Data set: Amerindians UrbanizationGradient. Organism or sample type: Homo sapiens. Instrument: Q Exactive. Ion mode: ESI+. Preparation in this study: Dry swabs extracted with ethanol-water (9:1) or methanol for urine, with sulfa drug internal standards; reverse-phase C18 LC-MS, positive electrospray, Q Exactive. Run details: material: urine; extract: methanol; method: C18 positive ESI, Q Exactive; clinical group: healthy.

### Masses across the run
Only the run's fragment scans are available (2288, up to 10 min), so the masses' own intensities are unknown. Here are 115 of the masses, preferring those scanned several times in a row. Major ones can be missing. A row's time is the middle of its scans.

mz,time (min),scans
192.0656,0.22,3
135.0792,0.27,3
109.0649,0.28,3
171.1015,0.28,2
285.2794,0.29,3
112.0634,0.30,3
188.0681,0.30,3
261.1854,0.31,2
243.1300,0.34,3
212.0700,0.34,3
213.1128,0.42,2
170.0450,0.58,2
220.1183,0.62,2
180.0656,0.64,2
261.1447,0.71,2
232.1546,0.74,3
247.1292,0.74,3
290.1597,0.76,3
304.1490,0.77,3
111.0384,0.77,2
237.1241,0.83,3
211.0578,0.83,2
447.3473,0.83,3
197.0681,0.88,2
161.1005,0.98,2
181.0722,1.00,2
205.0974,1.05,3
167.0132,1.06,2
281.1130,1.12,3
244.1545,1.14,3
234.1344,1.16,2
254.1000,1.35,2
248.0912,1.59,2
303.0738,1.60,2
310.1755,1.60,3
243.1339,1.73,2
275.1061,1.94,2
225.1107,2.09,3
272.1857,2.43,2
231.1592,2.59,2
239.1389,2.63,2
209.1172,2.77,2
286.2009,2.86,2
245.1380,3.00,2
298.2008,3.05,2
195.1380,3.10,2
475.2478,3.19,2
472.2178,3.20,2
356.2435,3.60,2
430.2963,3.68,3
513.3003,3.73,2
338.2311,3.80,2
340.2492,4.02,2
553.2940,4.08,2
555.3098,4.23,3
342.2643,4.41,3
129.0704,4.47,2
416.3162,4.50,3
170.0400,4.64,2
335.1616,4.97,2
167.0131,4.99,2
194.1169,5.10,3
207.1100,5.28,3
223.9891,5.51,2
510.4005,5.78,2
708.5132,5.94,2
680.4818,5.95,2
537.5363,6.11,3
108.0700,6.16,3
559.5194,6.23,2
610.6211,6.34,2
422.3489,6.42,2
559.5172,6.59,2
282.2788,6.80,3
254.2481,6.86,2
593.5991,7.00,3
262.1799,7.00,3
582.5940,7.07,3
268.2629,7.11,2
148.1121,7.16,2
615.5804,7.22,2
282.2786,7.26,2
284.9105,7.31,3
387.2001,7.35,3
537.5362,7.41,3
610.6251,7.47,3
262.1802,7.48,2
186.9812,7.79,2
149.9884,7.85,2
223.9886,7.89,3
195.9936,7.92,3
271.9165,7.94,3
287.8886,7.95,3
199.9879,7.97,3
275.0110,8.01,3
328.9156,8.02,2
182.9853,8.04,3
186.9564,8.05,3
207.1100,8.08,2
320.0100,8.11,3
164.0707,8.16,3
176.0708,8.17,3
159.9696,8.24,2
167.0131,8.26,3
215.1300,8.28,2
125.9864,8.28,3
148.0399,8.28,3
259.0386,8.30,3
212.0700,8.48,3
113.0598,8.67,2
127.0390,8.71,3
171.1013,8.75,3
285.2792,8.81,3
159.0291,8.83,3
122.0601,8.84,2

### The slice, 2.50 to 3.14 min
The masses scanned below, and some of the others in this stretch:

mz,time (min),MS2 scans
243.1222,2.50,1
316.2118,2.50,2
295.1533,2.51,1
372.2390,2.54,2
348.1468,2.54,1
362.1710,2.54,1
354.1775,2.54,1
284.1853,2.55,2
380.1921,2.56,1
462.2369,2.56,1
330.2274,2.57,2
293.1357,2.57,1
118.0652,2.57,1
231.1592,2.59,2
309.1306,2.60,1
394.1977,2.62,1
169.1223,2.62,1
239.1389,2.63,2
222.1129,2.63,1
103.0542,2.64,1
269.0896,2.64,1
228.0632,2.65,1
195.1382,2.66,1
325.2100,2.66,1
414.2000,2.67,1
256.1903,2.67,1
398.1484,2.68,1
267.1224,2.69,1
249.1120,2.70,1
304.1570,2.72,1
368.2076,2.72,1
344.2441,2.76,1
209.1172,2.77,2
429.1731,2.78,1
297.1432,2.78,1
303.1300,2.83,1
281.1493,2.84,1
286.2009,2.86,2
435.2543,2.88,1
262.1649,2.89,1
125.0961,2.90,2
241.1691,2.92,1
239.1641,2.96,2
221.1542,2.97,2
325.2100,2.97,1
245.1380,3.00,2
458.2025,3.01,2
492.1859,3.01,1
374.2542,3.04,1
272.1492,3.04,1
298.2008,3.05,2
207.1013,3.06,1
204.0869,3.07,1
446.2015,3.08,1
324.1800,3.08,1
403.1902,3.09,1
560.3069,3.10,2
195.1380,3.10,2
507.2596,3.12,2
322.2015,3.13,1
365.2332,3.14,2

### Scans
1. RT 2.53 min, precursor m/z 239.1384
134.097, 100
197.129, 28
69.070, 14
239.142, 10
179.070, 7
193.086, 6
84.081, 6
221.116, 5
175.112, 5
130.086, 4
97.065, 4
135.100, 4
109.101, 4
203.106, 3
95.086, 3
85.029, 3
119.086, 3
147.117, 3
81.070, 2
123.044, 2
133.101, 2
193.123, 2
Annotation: Likely formula C12H18N2O3 ([M+H]+, ion C12H19N2O3+). (p = 0.89). Likely class: Carboxylic acids and derivatives. This scan alone may not settle the call.
Possible structures for C12H18N2O3 [M+H]+ (probability):
- CC(=O)NC(CCCCn1cccc1)C(=O)O (in silico): 0.16
- not listed: 0.84
Peak assignments:
- 239.142 C12H19N2O3+ precursor
- 197.129 C10H17N2O2+ (C2H2O lost)
- 193.086 C11H13O3+ (CH6N2 lost)
- 179.070 C10H11O3+ (C2H8N2 lost)
- 134.097 C9H12N+
- 130.086 C6H12NO2+
- 84.081 C5H10N+
- 69.070 C5H9+

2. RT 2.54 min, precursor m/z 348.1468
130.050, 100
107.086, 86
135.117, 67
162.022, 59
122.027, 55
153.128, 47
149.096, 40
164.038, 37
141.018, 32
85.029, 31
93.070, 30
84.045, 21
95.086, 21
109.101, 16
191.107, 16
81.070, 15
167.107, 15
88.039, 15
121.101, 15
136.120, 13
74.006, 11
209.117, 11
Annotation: Likely formula C15H25NO6S ([M+H]+, ion C15H26NO6S+). This scan alone may not settle the call. (p = 0.72).
Peak assignments:
- 209.117 C12H17O3+
- 191.107 C12H15O2+
- 167.107 C10H15O2+
- 164.038 C5H10NO3S+
- 162.022 C5H8NO3S+
- 153.128 C10H17O+
- 149.096 C10H13O+
- 141.018 C6H5O4+
- 135.117 C10H15+
- 130.050 C5H8NO3+
- 122.027 C3H8NO2S+
- 121.101 C9H13+
- 109.101 C8H13+
- 107.086 C8H11+
- 95.086 C7H11+
- 93.070 C7H9+
- 88.039 C3H6NO2+
- 85.029 C4H5O2+
- 84.045 C4H6NO+
- 81.070 C6H9+
- 74.006 C2H4NS+

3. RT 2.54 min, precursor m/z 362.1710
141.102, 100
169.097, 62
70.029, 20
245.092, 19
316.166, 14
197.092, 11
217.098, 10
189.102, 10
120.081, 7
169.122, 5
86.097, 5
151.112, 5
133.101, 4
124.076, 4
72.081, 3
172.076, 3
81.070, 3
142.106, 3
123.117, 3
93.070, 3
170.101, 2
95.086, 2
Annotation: Ion formula C18H24N3O5+; adduct and structure open. (p = 0.96). Likely class: Carboxylic acids and derivatives. This scan alone may not settle the call.
Possible structures for C18H23N3O5 [M+H]+ (probability):
- CC(C)C1N=C(O)C(CC(=O)NC(Cc2ccccc2)C(=O)O)N=C1O (in silico): 0.12
- not listed: 0.88
Peak assignments:
- 316.166 C17H22N3O3+ (CH2O2 lost)
- 245.092 C13H13N2O3+
- 217.098 C12H13N2O2+
- 197.092 C9H13N2O3+
- 189.102 C11H13N2O+
- 169.122 C10H17O2+
- 169.097 C8H13N2O2+
- 151.112 C10H15O+
- 141.102 C7H13N2O+
- 133.101 C10H13+
- 120.081 C8H10N+
- 86.097 C5H12N+
- 70.029 C3H4NO+

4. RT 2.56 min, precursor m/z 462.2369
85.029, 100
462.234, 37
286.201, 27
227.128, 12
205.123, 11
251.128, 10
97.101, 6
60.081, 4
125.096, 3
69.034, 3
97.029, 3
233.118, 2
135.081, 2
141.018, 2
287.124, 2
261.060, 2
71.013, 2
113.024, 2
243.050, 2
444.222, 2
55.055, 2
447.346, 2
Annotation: Likely formula C21H35NO10 ([M+H]+, ion C21H36NO10+). (p = 0.85). Likely class: Fatty Acyls.
Peak assignments:
- 462.234 C21H36NO10+ precursor
- 286.201 C15H28NO4+
- 251.128 C14H19O4+
- 227.128 C12H19O4+
- 205.123 C13H17O2+
- 97.101 C7H13+
- 85.029 C4H5O2+

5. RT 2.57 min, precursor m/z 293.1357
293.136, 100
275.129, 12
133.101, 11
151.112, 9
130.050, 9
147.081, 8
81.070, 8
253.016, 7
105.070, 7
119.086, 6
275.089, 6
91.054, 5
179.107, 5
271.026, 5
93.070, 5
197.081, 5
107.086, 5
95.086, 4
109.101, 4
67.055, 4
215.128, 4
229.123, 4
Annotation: Likely formula C14H22O5 ([M+Na]+, ion C14H22NaO5+). This scan alone may not settle the call. (p = 0.79).
Peak assignments:
- 293.136 C14H22NaO5+ precursor
- 215.128 C11H19O4+ (C3H3NaO lost)
- 197.081 C10H13O4+ (C4H9NaO lost)
- 179.107 C11H15O2+
- 151.112 C10H15O+
- 147.081 C10H11O+
- 133.101 C10H13+
- 119.086 C9H11+
- 109.101 C8H13+
- 107.086 C8H11+
- 105.070 C8H9+
- 95.086 C7H11+
- 93.070 C7H9+
- 91.054 C7H7+
- 81.070 C6H9+
- 67.055 C5H7+

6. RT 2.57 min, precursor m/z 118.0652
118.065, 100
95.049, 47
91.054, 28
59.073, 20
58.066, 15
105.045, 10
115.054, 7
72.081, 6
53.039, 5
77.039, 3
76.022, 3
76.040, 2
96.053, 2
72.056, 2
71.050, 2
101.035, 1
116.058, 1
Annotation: Ion formula C8H8N+; adduct and structure open.

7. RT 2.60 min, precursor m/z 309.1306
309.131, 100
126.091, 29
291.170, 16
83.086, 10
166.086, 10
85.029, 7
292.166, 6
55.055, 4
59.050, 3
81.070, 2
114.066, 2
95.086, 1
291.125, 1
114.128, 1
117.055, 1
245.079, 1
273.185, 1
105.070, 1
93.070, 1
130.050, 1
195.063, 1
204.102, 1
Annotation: Best ion formula, uncertain: C14H22NaO6+. This ion alone may not settle the call.

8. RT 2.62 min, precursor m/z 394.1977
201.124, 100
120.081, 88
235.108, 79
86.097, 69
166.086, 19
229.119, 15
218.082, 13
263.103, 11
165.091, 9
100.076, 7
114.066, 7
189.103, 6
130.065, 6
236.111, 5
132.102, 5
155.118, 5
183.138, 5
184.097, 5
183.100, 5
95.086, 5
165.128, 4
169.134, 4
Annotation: Tentatively Leu-Phe-Asp, CC(C)CC(N)C(=O)NC(Cc1ccccc1)C(=O)NC(CC(=O)O)C(=O)O or a related isomer (C19H27N3O6, [M+H]+). (p = 0.52).
Peak assignments:
- 263.103 C13H15N2O4+
- 235.108 C12H15N2O3+
- 229.119 C10H17N2O4+
- 218.082 C12H12NO3+
- 201.124 C9H17N2O3+
- 189.103 C11H13N2O+
- 184.097 C9H14NO3+
- 183.138 C11H19O2+
- 169.134 C9H17N2O+
- 166.086 C9H12NO2+
- 165.128 C11H17O+
- 165.091 C10H13O2+
- 155.118 C8H15N2O+
- 132.102 C6H14NO2+
- 130.065 C9H8N+
- 120.081 C8H10N+
- 114.066 C4H8N3O+
- 100.076 C5H10NO+
- 95.086 C7H11+
- 86.097 C5H12N+

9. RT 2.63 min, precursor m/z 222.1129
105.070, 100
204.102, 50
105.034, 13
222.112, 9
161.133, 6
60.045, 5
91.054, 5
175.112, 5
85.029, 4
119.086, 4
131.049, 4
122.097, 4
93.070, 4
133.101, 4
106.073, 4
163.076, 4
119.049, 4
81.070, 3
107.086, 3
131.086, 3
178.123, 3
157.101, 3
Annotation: [M+H]+ of C12H15NO3; best candidate, uncertain: O=C(O)CCC(=O)NCCc1ccccc1. (p = 0.59).
Possible structures for C12H15NO3 [M+H]+ (probability):
- O=C(O)CCC(=O)NCCc1ccccc1: 0.59
- not listed: 0.41
Peak assignments:
- 222.112 C12H16NO3+ precursor
- 204.102 C12H14NO2+ (H2O lost)
- 131.049 C9H7O+ (C3H9NO2 lost)
- 122.097 C8H12N+
- 119.086 C9H11+
- 105.070 C8H9+
- 105.034 C7H5O+
- 93.070 C7H9+
- 91.054 C7H7+
- 85.029 C4H5O2+
- 60.045 C2H6NO+

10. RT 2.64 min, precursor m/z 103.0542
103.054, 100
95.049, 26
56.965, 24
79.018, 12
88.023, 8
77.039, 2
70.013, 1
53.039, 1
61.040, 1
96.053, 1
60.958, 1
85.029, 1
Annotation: Ion formula C8H7+; adduct and structure open. Possibly formed in the source.

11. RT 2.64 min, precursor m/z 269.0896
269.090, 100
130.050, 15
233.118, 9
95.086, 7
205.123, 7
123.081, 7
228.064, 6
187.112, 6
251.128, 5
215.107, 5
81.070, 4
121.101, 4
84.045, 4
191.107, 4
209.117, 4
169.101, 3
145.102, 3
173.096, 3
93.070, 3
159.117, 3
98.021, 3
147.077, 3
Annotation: Likely formula C13H14N2O3 ([M+Na]+, ion C13H14N2NaO3+). This scan alone may not settle the call. (p = 0.78).
Possible structures for C13H14N2O3 [M+Na]+ (probability):
- Antineoplaston A10, O=C1CCC(NC(=O)Cc2ccccc2)C(=O)N1: 0.19
- not listed: 0.81
Peak assignments:
- 269.090 C13H14N2NaO3+ precursor
- 228.064 C11H11NNaO3+ (C2H3N lost)
- 173.096 C12H13O+ (CHN2NaO2 lost)
- 147.077 C5H11N2O3+
- 145.102 C11H13+
- 130.050 C5H8NO3+
- 123.081 C8H11O+
- 121.101 C9H13+
- 98.021 C2H5NNaO2+
- 95.086 C7H11+
- 93.070 C7H9+
- 84.045 C4H6NO+
- 81.070 C6H9+

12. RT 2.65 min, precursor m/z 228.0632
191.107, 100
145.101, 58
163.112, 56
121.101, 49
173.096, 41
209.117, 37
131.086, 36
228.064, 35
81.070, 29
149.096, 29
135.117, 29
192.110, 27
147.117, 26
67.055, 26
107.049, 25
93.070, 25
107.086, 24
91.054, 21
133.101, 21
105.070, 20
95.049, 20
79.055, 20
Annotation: Ion formula C11H11NNaO3+; adduct and structure open. This ion alone may not settle the call. Much of the strong signal is not assigned to this ion.

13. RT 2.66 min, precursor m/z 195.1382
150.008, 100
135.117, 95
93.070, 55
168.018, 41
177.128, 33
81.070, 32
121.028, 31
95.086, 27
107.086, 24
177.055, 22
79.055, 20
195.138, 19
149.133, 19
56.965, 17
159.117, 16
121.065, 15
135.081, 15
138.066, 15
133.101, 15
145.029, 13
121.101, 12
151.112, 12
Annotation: Ion formula C12H19O2+; adduct and structure open. Possibly formed in the source. (p = 1.00).
Peak assignments:
- 195.138 C12H19O2+ precursor
- 177.128 C12H17O+ (H2O lost)
- 159.117 C12H15+ (2 H2O lost)
- 151.112 C10H15O+ (C2H4O lost)
- 149.133 C11H17+ (CH2O2 lost)
- 135.117 C10H15+ (C2H4O2 lost)
- 135.081 C9H11O+ (C3H8O lost)
- 133.101 C10H13+ (C2H6O2 lost)
- 121.101 C9H13+ (C3H6O2 lost)
- 121.065 C8H9O+ (C4H10O lost)
- 107.086 C8H11+ (C4H8O2 lost)
- 95.086 C7H11+
- 93.070 C7H9+
- 81.070 C6H9+
- 79.055 C6H7+

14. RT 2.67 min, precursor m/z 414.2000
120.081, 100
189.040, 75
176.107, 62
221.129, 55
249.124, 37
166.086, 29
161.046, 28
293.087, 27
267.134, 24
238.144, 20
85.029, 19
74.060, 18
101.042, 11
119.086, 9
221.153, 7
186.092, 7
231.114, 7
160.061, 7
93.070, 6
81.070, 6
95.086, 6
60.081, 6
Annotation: Best ion formula, uncertain: C22H28N3O5+. This scan alone may not settle the call. (p = 0.53).
Possible structures for C22H27N3O5 [M+H]+ (probability):
- Phe-Thr-Phe, CC(O)C(NC(=O)C(N)Cc1ccccc1)C(=O)NC(Cc1ccccc1)C(=O)O: 0.33
- not listed: 0.67
Peak assignments:
- 267.134 C13H19N2O4+
- 249.124 C13H17N2O3+
- 238.144 C13H20NO3+
- 231.114 C13H15N2O2+
- 221.153 C14H21O2+
- 221.129 C12H17N2O2+
- 186.092 C12H12NO+
- 176.107 C11H14NO+
- 166.086 C9H12NO2+
- 160.061 C6H10NO4+
- 120.081 C8H10N+
- 119.086 C9H11+
- 95.086 C7H11+
- 93.070 C7H9+
- 85.029 C4H5O2+
- 81.070 C6H9+
- 74.060 C3H8NO+
- 60.081 C3H10N+

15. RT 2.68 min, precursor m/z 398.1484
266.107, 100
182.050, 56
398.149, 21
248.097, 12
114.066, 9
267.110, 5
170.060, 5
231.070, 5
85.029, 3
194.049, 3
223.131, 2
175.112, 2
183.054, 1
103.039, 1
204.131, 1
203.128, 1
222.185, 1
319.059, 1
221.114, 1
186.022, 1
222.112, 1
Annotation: [M+H]+ of C16H23N5O5S; best candidate, uncertain: 2-Methylthioribosyl-trans-zeatin, CSc1nc(NCC=C(C)CO)c2ncn(C3OC(CO)C(O)C3O)c2n1. (p = 0.70).
Possible structures for C16H23N5O5S [M+H]+ (probability):
- 2-Methylthioribosyl-trans-zeatin, CSc1nc(NCC=C(C)CO)c2ncn(C3OC(CO)C(O)C3O)c2n1: 0.70
- not listed: 0.30
Peak assignments:
- 398.149 C16H24N5O5S+ precursor
- 266.107 C11H16N5OS+
- 231.070 C11H11N4S+
- 182.050 C6H8N5S+
- 114.066 C4H8N3O+

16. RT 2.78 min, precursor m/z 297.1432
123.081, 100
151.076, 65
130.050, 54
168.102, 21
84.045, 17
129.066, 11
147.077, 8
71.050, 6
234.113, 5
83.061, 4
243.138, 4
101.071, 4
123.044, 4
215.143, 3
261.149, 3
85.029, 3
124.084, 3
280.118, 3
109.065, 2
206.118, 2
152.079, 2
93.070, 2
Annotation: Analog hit: a known compound | NC(=O)CCC(NC(=O)CCc1ccccc1)C(=O)O | [M+H]+ | delta +18.0106 | +H2O. (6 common, 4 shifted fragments) Ion formula C14H21N2O5+. Most simply water added: a hydrated form, or a less dehydrated ion of the same compound, position undetermined. The scaffold is a hypothesis.
Peak assignments:
- 280.118 C14H18NO5+ (NH3 lost)
- 168.102 C9H14NO2+
- 151.076 C9H11O2+
- 147.077 C5H11N2O3+
- 130.050 C5H8NO3+
- 129.066 C5H9N2O2+
- 123.081 C8H11O+
- 109.065 C7H9O+
- 101.071 C4H9N2O+
- 84.045 C4H6NO+
- 83.061 C4H7N2+

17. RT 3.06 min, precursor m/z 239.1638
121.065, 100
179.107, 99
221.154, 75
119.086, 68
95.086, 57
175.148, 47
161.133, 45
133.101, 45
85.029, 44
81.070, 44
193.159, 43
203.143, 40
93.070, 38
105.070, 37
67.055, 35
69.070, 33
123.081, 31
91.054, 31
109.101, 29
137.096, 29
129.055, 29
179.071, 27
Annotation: Ion formula C14H23O3+; adduct and structure open. (p = 1.00).
Peak assignments:
- 221.154 C14H21O2+ (H2O lost)
- 203.143 C14H19O+ (2 H2O lost)
- 193.159 C13H21O+ (CH2O2 lost)
- 179.107 C11H15O2+ (C3H8O lost)
- 175.148 C13H19+ (CH2O2 + H2O lost)
- 161.133 C12H17+ (C2H6O3 lost)
- 137.096 C9H13O+
- 133.101 C10H13+
- 129.055 C6H9O3+
- 123.081 C8H11O+
- 121.065 C8H9O+
- 119.086 C9H11+
- 109.101 C8H13+
- 105.070 C8H9+
- 95.086 C7H11+
- 93.070 C7H9+
- 91.054 C7H7+
- 85.029 C4H5O2+
- 81.070 C6H9+
- 69.070 C5H9+
- 67.055 C5H7+

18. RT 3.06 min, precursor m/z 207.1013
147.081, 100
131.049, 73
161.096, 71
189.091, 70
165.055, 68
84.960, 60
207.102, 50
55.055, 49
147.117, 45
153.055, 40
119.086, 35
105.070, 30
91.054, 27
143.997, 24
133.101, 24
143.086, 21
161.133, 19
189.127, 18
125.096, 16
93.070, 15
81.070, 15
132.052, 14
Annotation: Ion formula C12H15O3+; adduct and structure open. (p = 1.00).
Peak assignments:
- 207.102 C12H15O3+ precursor
- 189.091 C12H13O2+ (H2O lost)
- 165.055 C9H9O3+ (C3H6 lost)
- 161.096 C11H13O+ (CH2O2 lost)
- 153.055 C8H9O3+ (C4H6 lost)
- 147.081 C10H11O+ (C2H4O2 lost)
- 143.086 C11H11+ (CH2O2 + H2O lost)
- 133.101 C10H13+ (C2H2O3 lost)
- 131.049 C9H7O+ (C3H8O2 lost)
- 125.096 C8H13O+ (C4H2O2 lost)
- 119.086 C9H11+ (C3H4O3 lost)
- 105.070 C8H9+
- 93.070 C7H9+
- 91.054 C7H7+
- 81.070 C6H9+
- 55.055 C4H7+

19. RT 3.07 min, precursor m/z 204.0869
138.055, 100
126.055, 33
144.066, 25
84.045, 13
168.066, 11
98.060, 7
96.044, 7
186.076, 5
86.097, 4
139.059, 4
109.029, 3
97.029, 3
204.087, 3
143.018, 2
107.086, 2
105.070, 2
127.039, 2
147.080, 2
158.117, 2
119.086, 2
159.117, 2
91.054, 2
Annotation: Ion formula C8H14NO5+; adduct and structure open. (p = 1.00). Likely class: Organooxygen compounds.
Peak assignments:
- 204.087 C8H14NO5+ precursor
- 186.076 C8H12NO4+ (H2O lost)
- 168.066 C8H10NO3+ (2 H2O lost)
- 144.066 C6H10NO3+ (C2H4O2 lost)
- 138.055 C7H8NO2+
- 126.055 C6H8NO2+ (C2H6O3 lost)
- 98.060 C5H8NO+
- 96.044 C5H6NO+
- 84.045 C4H6NO+

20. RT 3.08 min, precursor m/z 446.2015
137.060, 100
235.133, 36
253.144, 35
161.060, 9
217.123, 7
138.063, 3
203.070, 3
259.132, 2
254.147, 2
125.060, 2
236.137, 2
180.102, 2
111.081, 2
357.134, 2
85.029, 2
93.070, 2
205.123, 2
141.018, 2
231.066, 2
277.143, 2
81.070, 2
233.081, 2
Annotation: Likely formula C20H28O10 ([M+NH4]+, ion C20H32NO10+). (p = 0.99).
Peak assignments:
- 253.144 C14H21O4+
- 235.133 C14H19O3+
- 217.123 C14H17O2+
- 161.060 C10H9O2+
- 137.060 C8H9O2+

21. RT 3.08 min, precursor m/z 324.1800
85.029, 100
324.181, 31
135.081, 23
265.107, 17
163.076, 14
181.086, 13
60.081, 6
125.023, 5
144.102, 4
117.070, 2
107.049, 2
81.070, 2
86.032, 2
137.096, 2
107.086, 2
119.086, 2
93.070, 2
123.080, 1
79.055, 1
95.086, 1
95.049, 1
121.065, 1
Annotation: Ion formula C17H26NO5+; adduct and structure open. (p = 0.94). Likely class: Fatty Acyls.
Peak assignments:
- 324.181 C17H26NO5+ precursor
- 265.107 C14H17O5+ (C3H9N lost)
- 181.086 C10H13O3+
- 163.076 C10H11O2+
- 135.081 C9H11O+
- 125.023 C6H5O3+
- 85.029 C4H5O2+
- 60.081 C3H10N+

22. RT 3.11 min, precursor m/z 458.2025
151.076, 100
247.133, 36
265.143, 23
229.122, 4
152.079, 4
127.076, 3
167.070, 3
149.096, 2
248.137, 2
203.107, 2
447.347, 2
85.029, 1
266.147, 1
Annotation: Likely formula C21H28O10 ([M+NH4]+, ion C21H32NO10+). (p = 0.99). Likely class: Organooxygen compounds.
Possible structures for C21H28O10 [M+NH4]+ (probability):
- gamma-CEHC glucuronide, Cc1c(OC2OC(C(=O)O)C(O)C(O)C2O)cc2c(c1C)OC(C)(CCC(=O)O)CC2: 0.45
- not listed: 0.55
Peak assignments:
- 265.143 C15H21O4+
- 247.133 C15H19O3+
- 151.076 C9H11O2+

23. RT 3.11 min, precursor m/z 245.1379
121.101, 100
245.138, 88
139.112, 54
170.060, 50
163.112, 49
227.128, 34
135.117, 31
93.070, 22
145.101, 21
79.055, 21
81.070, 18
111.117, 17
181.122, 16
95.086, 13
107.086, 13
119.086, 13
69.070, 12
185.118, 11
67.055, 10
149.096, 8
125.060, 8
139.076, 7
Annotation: Ion formula C12H21O5+; adduct and structure open. (p = 1.00).
Peak assignments:
- 245.138 C12H21O5+ precursor
- 227.128 C12H19O4+ (H2O lost)
- 185.118 C10H17O3+ (C2H4O2 lost)
- 181.122 C11H17O2+ (CH2O2 + H2O lost)
- 163.112 C11H15O+
- 149.096 C10H13O+
- 145.101 C11H13+
- 139.112 C9H15O+
- 139.076 C8H11O2+
- 135.117 C10H15+
- 125.060 C7H9O2+
- 121.101 C9H13+
- 119.086 C9H11+
- 111.117 C8H15+
- 107.086 C8H11+
- 95.086 C7H11+
- 93.070 C7H9+
- 81.070 C6H9+
- 79.055 C6H7+
- 69.070 C5H9+
- 67.055 C5H7+

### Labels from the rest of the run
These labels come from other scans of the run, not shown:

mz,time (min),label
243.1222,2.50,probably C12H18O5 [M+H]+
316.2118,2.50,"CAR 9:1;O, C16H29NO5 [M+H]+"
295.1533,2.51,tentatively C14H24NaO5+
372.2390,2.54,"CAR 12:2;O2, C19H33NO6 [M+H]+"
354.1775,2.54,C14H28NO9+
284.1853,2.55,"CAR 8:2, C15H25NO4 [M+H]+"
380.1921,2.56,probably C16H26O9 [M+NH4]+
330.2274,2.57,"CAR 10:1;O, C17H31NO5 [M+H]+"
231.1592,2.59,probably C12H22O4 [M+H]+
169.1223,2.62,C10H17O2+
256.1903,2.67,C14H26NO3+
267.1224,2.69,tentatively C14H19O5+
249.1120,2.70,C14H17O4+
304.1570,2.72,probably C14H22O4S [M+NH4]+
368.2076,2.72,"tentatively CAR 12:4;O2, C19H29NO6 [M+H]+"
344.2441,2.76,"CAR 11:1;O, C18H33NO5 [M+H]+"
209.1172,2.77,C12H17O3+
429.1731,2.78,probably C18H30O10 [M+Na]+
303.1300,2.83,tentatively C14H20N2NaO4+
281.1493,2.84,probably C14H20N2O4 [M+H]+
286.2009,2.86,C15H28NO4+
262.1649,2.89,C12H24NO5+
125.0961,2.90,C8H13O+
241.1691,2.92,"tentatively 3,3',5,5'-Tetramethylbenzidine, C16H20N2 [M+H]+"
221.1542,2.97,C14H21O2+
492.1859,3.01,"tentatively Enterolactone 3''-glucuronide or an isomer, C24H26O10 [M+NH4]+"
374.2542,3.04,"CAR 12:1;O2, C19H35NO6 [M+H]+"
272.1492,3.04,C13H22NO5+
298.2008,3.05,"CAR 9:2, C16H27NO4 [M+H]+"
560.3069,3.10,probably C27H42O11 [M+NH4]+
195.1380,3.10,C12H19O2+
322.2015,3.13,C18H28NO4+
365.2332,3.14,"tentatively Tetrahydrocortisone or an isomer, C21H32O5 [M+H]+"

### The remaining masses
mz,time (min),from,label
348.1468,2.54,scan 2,probably C15H25NO6S [M+H]+
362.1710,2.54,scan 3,probably C18H24N3O5+
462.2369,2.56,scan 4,probably C21H35NO10 [M+H]+
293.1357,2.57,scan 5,probably C14H22O5 [M+Na]+
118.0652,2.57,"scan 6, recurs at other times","probably C8H8N+ (perhaps background, or a peak's tail)"
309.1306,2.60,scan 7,tentatively C14H22NaO6+
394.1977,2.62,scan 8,"tentatively Leu-Phe-Asp or an isomer, C19H27N3O6 [M+H]+"
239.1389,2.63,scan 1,probably C12H18N2O3 [M+H]+
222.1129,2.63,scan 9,"tentatively O=C(O)CCC(=O)NCCc1ccccc1, C12H15NO3 [M+H]+"
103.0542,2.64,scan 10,probably C8H7+
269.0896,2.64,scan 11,probably C13H14N2O3 [M+Na]+
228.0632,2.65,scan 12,probably C11H11NNaO3+ (the spectrum may be mixed)
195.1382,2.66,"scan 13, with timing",probably [M+H-2H2O]+ of the molecule that gives 231.1592 (C12H22O4)
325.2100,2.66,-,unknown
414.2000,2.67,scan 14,tentatively C22H28N3O5+
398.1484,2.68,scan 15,"tentatively 2-Methylthioribosyl-trans-zeatin, C16H23N5O5S [M+H]+"
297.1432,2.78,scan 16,C14H21N2O5+
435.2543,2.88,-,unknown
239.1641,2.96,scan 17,C14H23O3+
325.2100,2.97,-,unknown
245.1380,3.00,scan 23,C12H21O5+
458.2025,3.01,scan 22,probably C21H28O10 [M+NH4]+
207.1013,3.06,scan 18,C12H15O3+
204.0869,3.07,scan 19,C8H14NO5+
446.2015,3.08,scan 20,probably C20H28O10 [M+NH4]+
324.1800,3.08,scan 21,C17H26NO5+
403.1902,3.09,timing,probably [M+K]+ of the molecule that gives 365.2332 (tentatively Tetrahydrocortisone or an isomer)
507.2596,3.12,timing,probably [M+H-2H2O]+ of the molecule that gives 560.3069 (C27H42O11)

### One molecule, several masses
- At 2.59 min, 2 masses probably come from one molecule, C12H22O4: 231.1592 [M+H]+ and 195.1382 [M+H-2H2O]+.
- At 3.10 min, 2 masses probably come from one molecule, C27H42O11: 560.3069 [M+NH4]+ and 507.2596 [M+H-2H2O]+.
- At 3.14 min, 2 masses probably come from one molecule, tentatively Tetrahydrocortisone or an isomer (C21H32O5): 365.2332 [M+H]+ and 403.1902 [M+K]+.